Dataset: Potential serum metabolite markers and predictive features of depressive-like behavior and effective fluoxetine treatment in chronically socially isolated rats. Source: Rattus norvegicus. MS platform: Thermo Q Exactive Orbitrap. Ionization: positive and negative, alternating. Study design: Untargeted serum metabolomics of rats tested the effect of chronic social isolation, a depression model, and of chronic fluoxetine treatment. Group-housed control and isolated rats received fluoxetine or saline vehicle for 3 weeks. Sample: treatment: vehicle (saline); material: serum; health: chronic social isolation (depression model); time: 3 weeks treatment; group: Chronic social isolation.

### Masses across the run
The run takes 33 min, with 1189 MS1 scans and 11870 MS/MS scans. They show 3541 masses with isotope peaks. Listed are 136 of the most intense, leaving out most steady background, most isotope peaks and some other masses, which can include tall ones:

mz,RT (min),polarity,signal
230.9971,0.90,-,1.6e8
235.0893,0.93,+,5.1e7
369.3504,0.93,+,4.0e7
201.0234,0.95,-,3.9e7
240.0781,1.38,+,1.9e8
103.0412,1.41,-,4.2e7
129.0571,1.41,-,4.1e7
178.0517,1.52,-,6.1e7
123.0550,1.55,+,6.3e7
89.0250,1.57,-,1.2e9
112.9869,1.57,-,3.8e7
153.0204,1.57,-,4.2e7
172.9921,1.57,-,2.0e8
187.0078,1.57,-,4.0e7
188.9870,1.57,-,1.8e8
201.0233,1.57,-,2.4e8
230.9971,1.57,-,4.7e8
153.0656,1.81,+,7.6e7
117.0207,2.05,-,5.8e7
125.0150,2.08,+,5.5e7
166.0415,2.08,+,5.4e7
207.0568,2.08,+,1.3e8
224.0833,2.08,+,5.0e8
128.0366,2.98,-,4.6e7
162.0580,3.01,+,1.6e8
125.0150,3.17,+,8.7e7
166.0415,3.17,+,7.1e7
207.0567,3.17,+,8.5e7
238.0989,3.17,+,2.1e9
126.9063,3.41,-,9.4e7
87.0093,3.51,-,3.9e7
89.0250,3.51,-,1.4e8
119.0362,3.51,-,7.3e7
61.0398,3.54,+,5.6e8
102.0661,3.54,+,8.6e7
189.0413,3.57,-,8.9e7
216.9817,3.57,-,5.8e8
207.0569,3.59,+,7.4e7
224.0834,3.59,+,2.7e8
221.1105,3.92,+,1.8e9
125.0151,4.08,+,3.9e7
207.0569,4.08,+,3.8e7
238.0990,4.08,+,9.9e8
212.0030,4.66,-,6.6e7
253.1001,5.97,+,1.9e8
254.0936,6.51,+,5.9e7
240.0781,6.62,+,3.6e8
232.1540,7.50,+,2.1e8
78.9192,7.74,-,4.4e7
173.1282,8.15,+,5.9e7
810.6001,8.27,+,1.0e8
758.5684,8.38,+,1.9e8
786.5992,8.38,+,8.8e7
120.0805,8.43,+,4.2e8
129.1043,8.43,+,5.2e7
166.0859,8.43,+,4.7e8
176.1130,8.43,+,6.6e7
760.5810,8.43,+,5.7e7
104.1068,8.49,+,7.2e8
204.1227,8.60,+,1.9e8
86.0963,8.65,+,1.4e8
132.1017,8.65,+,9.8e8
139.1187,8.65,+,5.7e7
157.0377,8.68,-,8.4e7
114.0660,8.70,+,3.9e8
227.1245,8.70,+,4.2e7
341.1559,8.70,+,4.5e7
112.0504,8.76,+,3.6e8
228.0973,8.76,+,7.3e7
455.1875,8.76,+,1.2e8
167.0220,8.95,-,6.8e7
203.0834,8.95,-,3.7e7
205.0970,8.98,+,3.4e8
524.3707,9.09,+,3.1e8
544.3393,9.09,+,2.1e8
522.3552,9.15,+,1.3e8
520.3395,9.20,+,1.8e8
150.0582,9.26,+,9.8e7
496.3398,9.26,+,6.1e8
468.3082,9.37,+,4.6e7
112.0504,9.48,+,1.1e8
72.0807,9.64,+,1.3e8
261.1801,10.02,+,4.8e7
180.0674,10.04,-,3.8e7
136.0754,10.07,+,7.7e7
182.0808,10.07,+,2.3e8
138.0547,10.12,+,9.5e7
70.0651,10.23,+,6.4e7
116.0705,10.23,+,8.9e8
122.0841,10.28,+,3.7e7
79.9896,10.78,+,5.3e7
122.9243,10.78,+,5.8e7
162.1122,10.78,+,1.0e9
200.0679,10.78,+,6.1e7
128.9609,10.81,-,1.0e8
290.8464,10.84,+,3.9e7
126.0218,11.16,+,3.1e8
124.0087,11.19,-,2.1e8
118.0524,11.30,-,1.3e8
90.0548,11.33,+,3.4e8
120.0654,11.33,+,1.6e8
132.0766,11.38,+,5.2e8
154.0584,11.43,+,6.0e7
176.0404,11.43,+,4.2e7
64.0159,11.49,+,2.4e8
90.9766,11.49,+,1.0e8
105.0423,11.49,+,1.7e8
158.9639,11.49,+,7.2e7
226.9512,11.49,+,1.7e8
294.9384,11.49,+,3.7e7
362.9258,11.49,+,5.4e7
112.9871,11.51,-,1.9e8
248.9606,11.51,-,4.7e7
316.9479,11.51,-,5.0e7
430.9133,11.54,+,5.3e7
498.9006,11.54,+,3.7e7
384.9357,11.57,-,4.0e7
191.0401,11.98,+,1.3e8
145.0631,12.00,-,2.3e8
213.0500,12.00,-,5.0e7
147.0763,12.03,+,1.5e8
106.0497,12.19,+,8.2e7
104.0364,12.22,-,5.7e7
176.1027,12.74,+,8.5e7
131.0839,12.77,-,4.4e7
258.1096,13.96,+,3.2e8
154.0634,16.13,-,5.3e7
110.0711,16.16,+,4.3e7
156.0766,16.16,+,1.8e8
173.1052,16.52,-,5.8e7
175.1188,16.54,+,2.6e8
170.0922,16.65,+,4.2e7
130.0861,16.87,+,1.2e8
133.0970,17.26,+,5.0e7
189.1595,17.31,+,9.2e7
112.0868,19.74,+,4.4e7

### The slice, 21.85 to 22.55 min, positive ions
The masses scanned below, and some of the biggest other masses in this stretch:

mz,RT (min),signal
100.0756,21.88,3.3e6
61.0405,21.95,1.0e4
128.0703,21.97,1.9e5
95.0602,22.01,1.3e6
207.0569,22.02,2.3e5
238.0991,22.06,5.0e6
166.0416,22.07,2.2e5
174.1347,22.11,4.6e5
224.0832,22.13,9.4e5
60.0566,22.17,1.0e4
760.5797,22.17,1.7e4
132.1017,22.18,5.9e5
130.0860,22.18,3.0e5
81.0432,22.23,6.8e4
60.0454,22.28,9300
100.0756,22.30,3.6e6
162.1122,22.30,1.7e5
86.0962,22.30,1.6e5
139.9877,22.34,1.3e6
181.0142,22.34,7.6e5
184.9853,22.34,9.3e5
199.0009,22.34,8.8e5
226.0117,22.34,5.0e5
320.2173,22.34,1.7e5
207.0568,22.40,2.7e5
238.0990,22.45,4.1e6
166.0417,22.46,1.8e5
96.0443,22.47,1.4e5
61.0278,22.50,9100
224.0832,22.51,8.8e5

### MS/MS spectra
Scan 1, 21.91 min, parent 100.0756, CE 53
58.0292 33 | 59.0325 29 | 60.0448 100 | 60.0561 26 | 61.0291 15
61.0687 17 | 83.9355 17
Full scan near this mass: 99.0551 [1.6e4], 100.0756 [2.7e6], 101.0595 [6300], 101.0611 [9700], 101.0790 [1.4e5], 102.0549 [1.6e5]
Ion formula C5H10NO+; adduct and structure open.
Fragment ions:
58.0292: C2H4NO+ (C3H6 lost)
60.0448: C2H6NO+ (C3H4 lost)

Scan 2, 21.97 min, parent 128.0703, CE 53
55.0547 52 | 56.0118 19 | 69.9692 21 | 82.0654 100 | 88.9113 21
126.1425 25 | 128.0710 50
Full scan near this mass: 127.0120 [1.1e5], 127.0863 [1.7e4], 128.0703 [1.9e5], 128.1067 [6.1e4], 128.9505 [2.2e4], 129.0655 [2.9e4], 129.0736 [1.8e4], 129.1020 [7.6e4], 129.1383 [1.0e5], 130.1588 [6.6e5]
Ion formula C6H10NO2+; adduct and structure open.
Fragment ions:
55.0547: C4H7+ (C2H3NO2 lost)
82.0654: C5H8N+ (CH2O2 lost)
128.0710: C6H10NO2+ (precursor)
Candidates for C6H9NO2 [M+H]+, with the chance of each:
2,3,4,5-tetrahydropyridine-2-carboxylic acid, O=C(O)C1CCCC=N1 17%
4-Methylene-proline, C=C1CNC(C(=O)O)C1 12%
4-methyl-2-pyrroline-5-carboxylic acid, CC1C=CNC1C(=O)O 11%
not listed 60%

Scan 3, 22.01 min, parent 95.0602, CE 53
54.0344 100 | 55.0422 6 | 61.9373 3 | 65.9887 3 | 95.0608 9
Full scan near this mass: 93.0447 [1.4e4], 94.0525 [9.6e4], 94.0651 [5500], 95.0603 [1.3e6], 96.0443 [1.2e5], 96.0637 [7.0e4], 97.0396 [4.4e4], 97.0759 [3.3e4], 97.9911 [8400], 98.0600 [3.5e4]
Ion formula C5H7N2+; adduct and structure open.
Fragment ions:
54.0344: C3H4N+ (C2H3N lost)
95.0608: C5H7N2+ (precursor)

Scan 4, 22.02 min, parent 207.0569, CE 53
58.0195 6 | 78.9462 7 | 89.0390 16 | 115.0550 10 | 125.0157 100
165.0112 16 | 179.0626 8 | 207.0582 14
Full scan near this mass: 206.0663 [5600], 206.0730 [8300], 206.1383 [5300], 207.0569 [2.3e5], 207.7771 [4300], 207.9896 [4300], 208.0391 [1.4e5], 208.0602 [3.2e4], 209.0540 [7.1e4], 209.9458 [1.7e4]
Ion formula C12H12ClO+; adduct and structure open.
Fragment ions:
89.0390: C7H5+ (C5H7ClO lost)
115.0550: C9H7+ (C3H5ClO lost)
125.0157: C7H6Cl+ (C5H6O lost)
165.0112: C9H6ClO+ (C3H6 lost)
179.0626: C11H12Cl+ (CO lost)
207.0582: C12H12ClO+ (precursor)

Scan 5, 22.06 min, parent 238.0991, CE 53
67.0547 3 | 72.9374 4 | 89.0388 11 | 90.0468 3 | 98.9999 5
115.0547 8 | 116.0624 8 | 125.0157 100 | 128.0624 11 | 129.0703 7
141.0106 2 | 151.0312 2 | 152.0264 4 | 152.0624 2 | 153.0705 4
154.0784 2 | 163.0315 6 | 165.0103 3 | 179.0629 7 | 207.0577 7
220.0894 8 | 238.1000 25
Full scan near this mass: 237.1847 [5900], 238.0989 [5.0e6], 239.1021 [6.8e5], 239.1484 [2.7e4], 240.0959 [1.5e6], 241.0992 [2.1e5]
Neutral formula C13H16ClNO ([M+H]+); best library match Ketamine, SMILES CNC1(c2ccccc2Cl)CCCCC1=O. Stereochemistry is not determined. (Benzenoids / Benzene and substituted derivatives).
Fragment ions:
67.0547: C5H7+ (C8H10ClNO lost)
89.0388: C7H5+ (C6H12ClNO lost)
98.9999: C5H4Cl+ (C8H13NO lost)
115.0547: C9H7+ (C4H10ClNO lost)
125.0157: C7H6Cl+ chlorobenzyl
128.0624: C10H8+•
129.0703: C10H9+ (C3H8ClNO lost)
141.0106: C7H6ClO+ (C6H11N lost)
151.0312: C9H8Cl+ (C4H9NO lost)
152.0264: C8H7ClN+ (C5H10O lost)
163.0315: C10H8Cl+ (C3H9NO lost)
165.0103: C9H6ClO+ (C4H11N lost)
238.1000: C13H17ClNO+ (precursor)

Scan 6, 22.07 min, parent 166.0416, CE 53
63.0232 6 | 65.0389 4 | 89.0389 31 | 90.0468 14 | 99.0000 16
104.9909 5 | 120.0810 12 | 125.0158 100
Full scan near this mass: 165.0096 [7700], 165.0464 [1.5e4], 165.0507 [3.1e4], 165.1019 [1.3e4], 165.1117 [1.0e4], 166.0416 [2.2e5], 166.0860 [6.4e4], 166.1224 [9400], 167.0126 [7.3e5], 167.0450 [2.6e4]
Ion formula C9H9ClN+; adduct and structure open. Class: Benzene and substituted derivatives.
Fragment ions:
63.0232: C5H3+ (C4H6ClN lost)
65.0389: C5H5+ (C4H4ClN lost)
89.0389: C7H5+ (C2H4ClN lost)
90.0468: C7H6+•
99.0000: C5H4Cl+ (C4H5N lost)
125.0158: C7H6Cl+ (C2H3N lost)

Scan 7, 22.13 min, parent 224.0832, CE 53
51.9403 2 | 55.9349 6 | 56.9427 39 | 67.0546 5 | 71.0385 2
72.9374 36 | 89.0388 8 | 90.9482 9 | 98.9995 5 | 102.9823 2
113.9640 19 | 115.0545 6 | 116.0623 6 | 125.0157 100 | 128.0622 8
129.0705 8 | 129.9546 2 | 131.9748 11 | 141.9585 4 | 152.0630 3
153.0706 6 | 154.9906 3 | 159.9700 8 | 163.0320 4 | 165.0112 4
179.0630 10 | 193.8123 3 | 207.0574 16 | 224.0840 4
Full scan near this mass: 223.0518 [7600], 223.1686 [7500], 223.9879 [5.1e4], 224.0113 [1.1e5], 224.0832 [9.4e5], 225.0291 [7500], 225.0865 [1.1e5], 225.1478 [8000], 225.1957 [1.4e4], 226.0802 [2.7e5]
Ion formula C12H15ClNO+; adduct and structure open. Class: Benzene and substituted derivatives.
Fragment ions:
67.0546: C5H7+ (C7H8ClNO lost)
89.0388: C7H5+ (C5H10ClNO lost)
98.9995: C5H4Cl+ (C7H11NO lost)
115.0545: C9H7+ (C3H8ClNO lost)
125.0157: C7H6Cl+ (C5H9NO lost)
129.0705: C10H9+ (C2H6ClNO lost)
179.0630: C11H12Cl+ (CH3NO lost)
207.0574: C12H12ClO+ (NH3 lost)
224.0840: C12H15ClNO+ (precursor)

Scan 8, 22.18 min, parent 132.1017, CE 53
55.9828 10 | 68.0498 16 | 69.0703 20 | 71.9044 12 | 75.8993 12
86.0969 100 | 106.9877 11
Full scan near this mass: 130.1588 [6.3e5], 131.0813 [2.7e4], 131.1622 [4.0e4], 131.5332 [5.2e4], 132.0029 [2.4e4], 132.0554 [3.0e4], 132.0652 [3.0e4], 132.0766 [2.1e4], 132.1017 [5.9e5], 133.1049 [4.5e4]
Ion C6H14NO2+, likely [M+H]+ of C6H13NO2; structure open. Class: Carboxylic acids and derivatives.
Fragment ions:
68.0498: C4H6N+
69.0703: C5H9+ (CH5NO2 lost)
86.0969: C5H12N+ (CH2O2 lost)
Candidates for C6H13NO2 [M+H]+, with the chance of each:
Leucine, CC(C)CC(N)C(=O)O 32%
Isoleucine, CCC(C)C(N)C(=O)O 13%
Norleucine, CCCCC(N)C(=O)O 7%
not listed 48%

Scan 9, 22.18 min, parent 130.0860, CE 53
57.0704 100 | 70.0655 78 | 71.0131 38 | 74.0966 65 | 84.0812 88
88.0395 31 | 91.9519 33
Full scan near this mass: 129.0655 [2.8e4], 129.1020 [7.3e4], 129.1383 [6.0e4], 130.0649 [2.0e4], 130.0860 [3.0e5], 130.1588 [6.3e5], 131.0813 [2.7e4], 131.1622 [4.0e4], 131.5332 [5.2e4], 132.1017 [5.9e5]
Ion C6H12NO2+, likely [M+H]+ of C6H11NO2; structure open.
Fragment ions:
57.0704: C4H9+ (C2H3NO2 lost)
70.0655: C4H8N+ (C2H4O2 lost)
71.0131: C3H3O2+ (C3H9N lost)
74.0966: C4H12N+ (C2O2 lost)
84.0812: C5H10N+ (CH2O2 lost)
88.0395: C3H6NO2+ (C3H6 lost)
Candidates for C6H11NO2 [M+H]+, with the chance of each:
2-iminohexanoic acid, CCCCC(=N)C(=O)O 4%
2-imino-3-methylpentanoic acid, CCC(C)C(=N)C(=O)O 4%
Pipecolic acid, O=C(O)C1CCCCN1 3%
not listed 89%

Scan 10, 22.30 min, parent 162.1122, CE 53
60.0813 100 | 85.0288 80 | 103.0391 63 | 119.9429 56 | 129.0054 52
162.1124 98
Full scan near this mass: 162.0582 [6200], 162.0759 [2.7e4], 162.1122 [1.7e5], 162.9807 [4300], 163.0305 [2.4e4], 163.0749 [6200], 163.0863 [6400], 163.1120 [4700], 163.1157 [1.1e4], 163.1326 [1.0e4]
Ion formula C7H16NO3+; adduct and structure open.
Fragment ions:
60.0813: C3H10N+ (C4H6O3 lost)
85.0288: C4H5O2+
103.0391: C4H7O3+ (C3H9N lost)
162.1124: C7H16NO3+ (precursor)

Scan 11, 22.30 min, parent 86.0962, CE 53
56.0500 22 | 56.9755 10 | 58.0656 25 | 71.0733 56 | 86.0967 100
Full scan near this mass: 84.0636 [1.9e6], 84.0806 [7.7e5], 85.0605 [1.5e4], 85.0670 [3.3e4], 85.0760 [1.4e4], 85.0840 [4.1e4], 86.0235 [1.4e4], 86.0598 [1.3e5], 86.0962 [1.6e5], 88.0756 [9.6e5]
Ion formula C5H12N+; adduct and structure open. Class: Organonitrogen compounds.
Fragment ions:
56.0500: C3H6N+ (C2H6 lost)
58.0656: C3H8N+ (C2H4 lost)
86.0967: C5H12N+ (precursor)

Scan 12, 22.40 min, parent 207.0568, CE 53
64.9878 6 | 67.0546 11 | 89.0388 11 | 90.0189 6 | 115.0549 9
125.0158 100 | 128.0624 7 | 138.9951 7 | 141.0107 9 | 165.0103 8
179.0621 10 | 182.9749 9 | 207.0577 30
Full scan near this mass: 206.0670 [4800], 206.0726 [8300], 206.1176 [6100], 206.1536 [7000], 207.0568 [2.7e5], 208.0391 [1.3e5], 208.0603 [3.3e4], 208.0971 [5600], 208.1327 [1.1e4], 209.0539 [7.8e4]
Ion formula C12H12ClO+; adduct and structure open.
Fragment ions:
67.0546: C5H7+ (C7H5ClO lost)
89.0388: C7H5+ (C5H7ClO lost)
115.0549: C9H7+ (C3H5ClO lost)
125.0158: C7H6Cl+ (C5H6O lost)
138.9951: C7H4ClO+ (C5H8 lost)
141.0107: C7H6ClO+ (C5H6 lost)
165.0103: C9H6ClO+ (C3H6 lost)
179.0621: C11H12Cl+ (CO lost)
207.0577: C12H12ClO+ (precursor)
Candidates for C12H13ClO2 [M+H-H2O]+, with the chance of each:
2-(2-chlorophenyl)-2-hydroxycyclohexan-1-one, O=C1CCCCC1(O)c1ccccc1Cl 15%
not listed 85%

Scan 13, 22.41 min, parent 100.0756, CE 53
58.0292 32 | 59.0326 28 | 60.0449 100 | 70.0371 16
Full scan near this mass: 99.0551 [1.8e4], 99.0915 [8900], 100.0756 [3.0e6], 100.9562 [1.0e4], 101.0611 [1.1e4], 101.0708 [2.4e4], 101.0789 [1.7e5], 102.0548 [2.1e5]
Ion formula C5H10NO+; adduct and structure open.
Fragment ions:
58.0292: C2H4NO+ (C3H6 lost)
60.0449: C2H6NO+ (C3H4 lost)

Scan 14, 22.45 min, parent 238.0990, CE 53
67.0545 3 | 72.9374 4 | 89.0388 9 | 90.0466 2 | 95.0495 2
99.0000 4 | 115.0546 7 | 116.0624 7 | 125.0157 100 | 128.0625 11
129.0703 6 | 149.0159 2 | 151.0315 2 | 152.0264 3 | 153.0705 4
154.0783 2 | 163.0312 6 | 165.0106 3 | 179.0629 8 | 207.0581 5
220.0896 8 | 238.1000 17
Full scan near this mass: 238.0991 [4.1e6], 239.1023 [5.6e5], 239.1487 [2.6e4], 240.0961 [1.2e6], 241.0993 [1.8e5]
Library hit: Ketamine; C13H16ClNO; [M+H]+; CNC1(c2ccccc2Cl)CCCCC1=O. No standard was run, so an isomer is possible.
Fragment ions:
67.0545: C5H7+ (C8H10ClNO lost)
89.0388: C7H5+ (C6H12ClNO lost)
99.0000: C5H4Cl+ (C8H13NO lost)
115.0546: C9H7+ (C4H10ClNO lost)
125.0157: C7H6Cl+ chlorobenzyl
128.0625: C10H8+•
129.0703: C10H9+ (C3H8ClNO lost)
149.0159: C9H6Cl+ (C4H11NO lost)
151.0315: C9H8Cl+ (C4H9NO lost)
152.0264: C8H7ClN+ (C5H10O lost)
163.0312: C10H8Cl+ (C3H9NO lost)
165.0106: C9H6ClO+ (C4H11N lost)
238.1000: C13H17ClNO+ (precursor)

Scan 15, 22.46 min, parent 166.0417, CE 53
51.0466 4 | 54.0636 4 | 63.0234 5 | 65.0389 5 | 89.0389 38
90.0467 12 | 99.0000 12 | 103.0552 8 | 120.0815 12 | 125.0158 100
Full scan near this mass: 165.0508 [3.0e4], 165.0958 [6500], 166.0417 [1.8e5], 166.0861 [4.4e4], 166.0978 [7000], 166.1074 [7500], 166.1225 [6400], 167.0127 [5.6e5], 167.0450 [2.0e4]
Ion formula C9H9ClN+; adduct and structure open.
Fragment ions:
63.0234: C5H3+ (C4H6ClN lost)
65.0389: C5H5+ (C4H4ClN lost)
89.0389: C7H5+ (C2H4ClN lost)
90.0467: C7H6+•
99.0000: C5H4Cl+ (C4H5N lost)
103.0552: C8H7+ (CH2ClN lost)
125.0158: C7H6Cl+ (C2H3N lost)

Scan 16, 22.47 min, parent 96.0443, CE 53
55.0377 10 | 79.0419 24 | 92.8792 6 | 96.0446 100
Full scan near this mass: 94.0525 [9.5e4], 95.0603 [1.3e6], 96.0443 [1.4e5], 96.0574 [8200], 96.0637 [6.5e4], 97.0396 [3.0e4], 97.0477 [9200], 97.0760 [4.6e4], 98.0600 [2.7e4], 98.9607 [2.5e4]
Ion formula C5H6NO+; adduct and structure open. Possibly formed in the source.
Fragment ions:
79.0419: C5H5N+•
96.0446: C5H6NO+ (precursor)

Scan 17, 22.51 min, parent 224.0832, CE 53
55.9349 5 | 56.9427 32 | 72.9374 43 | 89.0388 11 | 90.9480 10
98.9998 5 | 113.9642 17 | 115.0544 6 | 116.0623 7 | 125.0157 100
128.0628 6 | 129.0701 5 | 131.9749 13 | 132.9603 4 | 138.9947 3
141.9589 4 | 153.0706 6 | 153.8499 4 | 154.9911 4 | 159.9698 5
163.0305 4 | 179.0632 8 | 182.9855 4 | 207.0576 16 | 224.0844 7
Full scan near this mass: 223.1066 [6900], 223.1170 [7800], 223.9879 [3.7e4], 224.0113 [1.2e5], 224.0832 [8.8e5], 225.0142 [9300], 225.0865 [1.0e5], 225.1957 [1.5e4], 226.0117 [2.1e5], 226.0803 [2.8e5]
Ion formula C12H15ClNO+; adduct and structure open. Class: Benzene and substituted derivatives.
Fragment ions:
89.0388: C7H5+ (C5H10ClNO lost)
98.9998: C5H4Cl+ (C7H11NO lost)
115.0544: C9H7+ (C3H8ClNO lost)
125.0157: C7H6Cl+ (C5H9NO lost)
129.0701: C10H9+ (C2H6ClNO lost)
179.0632: C11H12Cl+ (CH3NO lost)
207.0576: C12H12ClO+ (NH3 lost)
224.0844: C12H15ClNO+ (precursor)

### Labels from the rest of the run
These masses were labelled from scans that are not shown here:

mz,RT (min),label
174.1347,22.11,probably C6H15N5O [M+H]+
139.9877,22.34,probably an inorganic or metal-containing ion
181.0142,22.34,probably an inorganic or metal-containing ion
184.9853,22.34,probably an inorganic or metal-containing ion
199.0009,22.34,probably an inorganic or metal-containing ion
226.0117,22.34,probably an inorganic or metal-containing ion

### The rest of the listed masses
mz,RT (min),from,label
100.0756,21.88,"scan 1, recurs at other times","C5H10NO+ (perhaps background, or a peak's tail)"
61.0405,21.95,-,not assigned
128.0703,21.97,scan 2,C6H10NO2+
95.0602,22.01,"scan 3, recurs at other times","C5H7N2+ (perhaps background, or a peak's tail)"
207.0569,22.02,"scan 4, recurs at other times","C12H12ClO+ (perhaps background, or a peak's tail)"
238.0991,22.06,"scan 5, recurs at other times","putatively Ketamine, C13H16ClNO [M+H]+ (perhaps background, or a peak's tail)"
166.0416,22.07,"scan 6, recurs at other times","C9H9ClN+ (perhaps background, or a peak's tail)"
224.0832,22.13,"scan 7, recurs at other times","C12H15ClNO+ (perhaps background, or a peak's tail)"
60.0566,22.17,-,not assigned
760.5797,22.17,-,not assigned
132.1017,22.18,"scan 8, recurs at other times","probably C6H13NO2 [M+H]+ (perhaps background, or a peak's tail)"
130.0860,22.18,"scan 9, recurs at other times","probably C6H11NO2 [M+H]+ (perhaps background, or a peak's tail)"
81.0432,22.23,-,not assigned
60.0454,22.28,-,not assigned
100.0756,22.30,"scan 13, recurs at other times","C5H10NO+ (perhaps background, or a peak's tail)"
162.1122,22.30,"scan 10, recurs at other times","C7H16NO3+ (perhaps background, or a peak's tail)"
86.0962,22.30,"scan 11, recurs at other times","C5H12N+ (perhaps background, or a peak's tail)"
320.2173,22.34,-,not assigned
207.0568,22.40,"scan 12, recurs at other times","C12H12ClO+ (perhaps background, or a peak's tail)"
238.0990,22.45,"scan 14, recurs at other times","putatively Ketamine, C13H16ClNO [M+H]+ (perhaps background, or a peak's tail)"
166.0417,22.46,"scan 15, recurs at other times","C9H9ClN+ (perhaps background, or a peak's tail)"
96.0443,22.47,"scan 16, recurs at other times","C5H6NO+ (perhaps background, or a peak's tail)"
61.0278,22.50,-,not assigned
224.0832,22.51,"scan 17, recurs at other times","C12H15ClNO+ (perhaps background, or a peak's tail)"